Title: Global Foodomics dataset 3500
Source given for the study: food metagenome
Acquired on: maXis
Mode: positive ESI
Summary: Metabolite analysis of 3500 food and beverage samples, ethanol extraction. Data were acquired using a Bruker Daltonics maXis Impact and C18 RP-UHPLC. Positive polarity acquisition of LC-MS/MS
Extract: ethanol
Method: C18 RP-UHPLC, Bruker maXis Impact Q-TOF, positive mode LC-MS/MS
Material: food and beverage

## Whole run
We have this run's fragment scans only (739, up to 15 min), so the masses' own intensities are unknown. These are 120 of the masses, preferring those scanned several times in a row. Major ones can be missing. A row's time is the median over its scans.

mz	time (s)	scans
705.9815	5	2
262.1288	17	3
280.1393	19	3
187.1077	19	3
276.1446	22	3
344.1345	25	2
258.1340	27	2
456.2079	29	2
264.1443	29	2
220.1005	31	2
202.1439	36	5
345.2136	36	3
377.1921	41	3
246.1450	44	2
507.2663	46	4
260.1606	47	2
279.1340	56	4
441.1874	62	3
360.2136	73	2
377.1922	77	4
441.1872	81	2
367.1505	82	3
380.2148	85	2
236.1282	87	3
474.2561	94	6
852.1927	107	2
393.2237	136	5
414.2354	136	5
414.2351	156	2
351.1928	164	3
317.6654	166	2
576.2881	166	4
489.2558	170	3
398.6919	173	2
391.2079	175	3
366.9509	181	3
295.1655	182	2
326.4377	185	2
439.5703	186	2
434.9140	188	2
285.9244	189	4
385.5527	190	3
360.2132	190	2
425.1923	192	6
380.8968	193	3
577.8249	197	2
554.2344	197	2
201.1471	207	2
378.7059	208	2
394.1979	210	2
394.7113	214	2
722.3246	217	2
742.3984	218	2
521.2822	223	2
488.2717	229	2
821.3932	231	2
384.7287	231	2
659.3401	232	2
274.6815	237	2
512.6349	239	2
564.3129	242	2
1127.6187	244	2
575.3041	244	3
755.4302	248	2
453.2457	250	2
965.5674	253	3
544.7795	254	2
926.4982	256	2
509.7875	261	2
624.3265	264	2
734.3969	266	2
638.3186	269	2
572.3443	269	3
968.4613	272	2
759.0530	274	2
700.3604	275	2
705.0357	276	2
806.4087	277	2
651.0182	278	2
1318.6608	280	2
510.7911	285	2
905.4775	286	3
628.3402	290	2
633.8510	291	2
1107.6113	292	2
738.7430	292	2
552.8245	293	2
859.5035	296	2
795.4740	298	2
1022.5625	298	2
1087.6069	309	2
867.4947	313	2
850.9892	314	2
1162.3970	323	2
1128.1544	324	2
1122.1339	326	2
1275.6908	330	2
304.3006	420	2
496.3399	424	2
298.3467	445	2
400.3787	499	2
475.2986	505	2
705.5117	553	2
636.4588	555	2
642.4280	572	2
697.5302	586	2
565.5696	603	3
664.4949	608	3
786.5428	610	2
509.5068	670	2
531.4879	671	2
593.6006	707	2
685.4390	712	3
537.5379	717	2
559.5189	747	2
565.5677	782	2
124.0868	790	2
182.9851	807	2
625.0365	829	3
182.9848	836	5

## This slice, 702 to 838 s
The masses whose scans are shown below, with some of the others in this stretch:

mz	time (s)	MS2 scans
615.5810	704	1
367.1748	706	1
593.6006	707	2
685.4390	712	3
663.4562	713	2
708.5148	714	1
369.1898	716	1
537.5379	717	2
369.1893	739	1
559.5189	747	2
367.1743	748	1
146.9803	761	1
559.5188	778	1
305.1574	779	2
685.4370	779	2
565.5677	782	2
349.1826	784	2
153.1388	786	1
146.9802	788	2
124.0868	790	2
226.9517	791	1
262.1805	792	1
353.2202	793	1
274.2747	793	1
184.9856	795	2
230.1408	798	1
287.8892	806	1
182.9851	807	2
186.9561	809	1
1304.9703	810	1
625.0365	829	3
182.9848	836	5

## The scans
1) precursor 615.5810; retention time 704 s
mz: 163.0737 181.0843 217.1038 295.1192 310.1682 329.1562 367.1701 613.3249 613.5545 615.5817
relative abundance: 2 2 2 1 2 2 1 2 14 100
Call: Ion formula probably C38H76N2NaO2+. Another ion of the same compound would help confirm this.

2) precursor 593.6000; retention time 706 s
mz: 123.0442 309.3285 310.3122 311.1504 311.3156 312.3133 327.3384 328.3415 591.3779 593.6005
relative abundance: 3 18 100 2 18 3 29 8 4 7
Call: Ion formula C38H77N2O2+; adduct and structure open. A better scan would help confirm this.

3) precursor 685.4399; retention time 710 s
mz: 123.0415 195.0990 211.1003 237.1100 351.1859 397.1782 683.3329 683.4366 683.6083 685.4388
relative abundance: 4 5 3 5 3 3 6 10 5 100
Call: Ion formula probably C42H63NaO4P+. Another ion of the same compound would help confirm this.

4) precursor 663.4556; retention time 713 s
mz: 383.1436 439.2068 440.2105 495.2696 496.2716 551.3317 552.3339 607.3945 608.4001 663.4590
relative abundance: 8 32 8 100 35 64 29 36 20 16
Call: Ion formula probably C42H64O4P+. Another ion of the same compound would help confirm this.

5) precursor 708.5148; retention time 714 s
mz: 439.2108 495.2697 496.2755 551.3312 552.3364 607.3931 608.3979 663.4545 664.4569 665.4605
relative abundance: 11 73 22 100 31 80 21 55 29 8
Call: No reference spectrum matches. Tentative formulas, best first: C51H66NO+ 0.28. Precursor loses C2H7N to 663.4545.

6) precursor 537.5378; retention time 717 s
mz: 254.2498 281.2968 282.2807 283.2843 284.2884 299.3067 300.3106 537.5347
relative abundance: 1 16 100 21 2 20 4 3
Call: Ion formula probably C34H69N2O2+. A better scan would help confirm this.

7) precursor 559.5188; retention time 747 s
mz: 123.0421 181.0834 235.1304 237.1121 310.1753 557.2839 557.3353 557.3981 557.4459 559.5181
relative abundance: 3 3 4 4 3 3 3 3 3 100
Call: Reads as inorganic or metal-containing ion. A better scan would help confirm this.

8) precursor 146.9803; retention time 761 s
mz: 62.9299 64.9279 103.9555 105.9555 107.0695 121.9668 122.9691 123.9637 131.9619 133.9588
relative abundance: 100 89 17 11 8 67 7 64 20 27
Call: Reads as inorganic or metal-containing ion.

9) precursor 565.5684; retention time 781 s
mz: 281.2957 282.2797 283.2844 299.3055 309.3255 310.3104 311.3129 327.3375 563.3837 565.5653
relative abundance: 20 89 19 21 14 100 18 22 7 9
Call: Likely formula C36H72N2O2 ([M+H]+, ion C36H73N2O2+). Class: Fatty Acyls.
Candidates for C36H72N2O2 [M+H]+, with the chance of each: N-[2-(hexadecanoylamino)ethyl]octadecanamide, CCCCCCCCCCCCCCCCCC(=O)NCCNC(=O)CCCCCCCCCCCCCCC: 53% | something else: 47%
Peak assignments: 281.2957 C18H37N2+ | 282.2797 C18H36NO+ | 299.3055 C18H39N2O+ | 309.3255 C20H41N2+ | 310.3104 C20H40NO+ | 327.3375 C20H43N2O+ | 565.5653 C36H73N2O2+ precursor

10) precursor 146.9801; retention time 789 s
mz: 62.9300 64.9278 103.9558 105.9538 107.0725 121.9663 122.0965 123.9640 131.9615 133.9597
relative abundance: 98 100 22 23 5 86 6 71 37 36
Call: Reads as inorganic or metal-containing ion.

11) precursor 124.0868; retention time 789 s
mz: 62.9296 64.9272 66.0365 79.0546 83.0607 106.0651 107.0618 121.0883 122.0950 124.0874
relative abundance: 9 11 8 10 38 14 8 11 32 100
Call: Ion formula C6H10N3+; adduct and structure open.

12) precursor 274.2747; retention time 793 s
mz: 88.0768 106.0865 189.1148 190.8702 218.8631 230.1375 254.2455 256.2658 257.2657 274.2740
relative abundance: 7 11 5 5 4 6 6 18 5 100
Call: Ion formula probably C16H36NO2+.

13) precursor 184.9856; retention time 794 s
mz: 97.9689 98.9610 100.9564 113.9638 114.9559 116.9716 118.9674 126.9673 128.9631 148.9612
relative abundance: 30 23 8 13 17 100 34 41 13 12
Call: Reads as inorganic or metal-containing ion.

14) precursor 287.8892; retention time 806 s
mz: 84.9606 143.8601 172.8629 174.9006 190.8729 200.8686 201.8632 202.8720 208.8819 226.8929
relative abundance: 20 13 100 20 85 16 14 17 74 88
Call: Reads as inorganic or metal-containing ion.

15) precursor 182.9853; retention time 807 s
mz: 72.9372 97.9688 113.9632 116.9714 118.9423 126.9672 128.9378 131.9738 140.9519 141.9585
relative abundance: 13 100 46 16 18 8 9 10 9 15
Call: Reads as inorganic or metal-containing ion.

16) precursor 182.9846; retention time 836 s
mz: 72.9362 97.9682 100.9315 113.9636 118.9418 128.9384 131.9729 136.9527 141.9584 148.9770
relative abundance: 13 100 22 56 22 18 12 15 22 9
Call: Reads as inorganic or metal-containing ion.

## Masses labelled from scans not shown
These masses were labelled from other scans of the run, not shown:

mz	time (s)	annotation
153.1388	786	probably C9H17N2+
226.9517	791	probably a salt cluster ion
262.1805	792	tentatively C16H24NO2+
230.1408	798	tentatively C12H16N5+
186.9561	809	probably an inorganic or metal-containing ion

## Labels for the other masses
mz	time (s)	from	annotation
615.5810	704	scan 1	tentatively C38H76N2NaO2+
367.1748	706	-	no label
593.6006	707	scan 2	probably C38H77N2O2+
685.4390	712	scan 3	tentatively C42H63NaO4P+
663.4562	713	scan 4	tentatively C42H64O4P+
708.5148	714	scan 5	no label
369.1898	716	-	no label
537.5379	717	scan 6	tentatively C34H69N2O2+
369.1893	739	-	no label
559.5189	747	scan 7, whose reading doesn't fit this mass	no label
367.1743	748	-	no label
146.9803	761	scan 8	probably an inorganic or metal-containing ion
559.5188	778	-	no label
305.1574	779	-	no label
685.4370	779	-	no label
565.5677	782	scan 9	probably C36H72N2O2 [M+H]+
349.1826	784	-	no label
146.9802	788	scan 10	probably an inorganic or metal-containing ion
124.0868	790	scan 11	probably C6H10N3+
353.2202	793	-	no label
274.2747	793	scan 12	tentatively C16H36NO2+
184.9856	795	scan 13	probably an inorganic or metal-containing ion
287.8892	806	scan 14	probably an inorganic or metal-containing ion
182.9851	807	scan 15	probably an inorganic or metal-containing ion
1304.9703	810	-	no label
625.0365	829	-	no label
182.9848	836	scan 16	probably an inorganic or metal-containing ion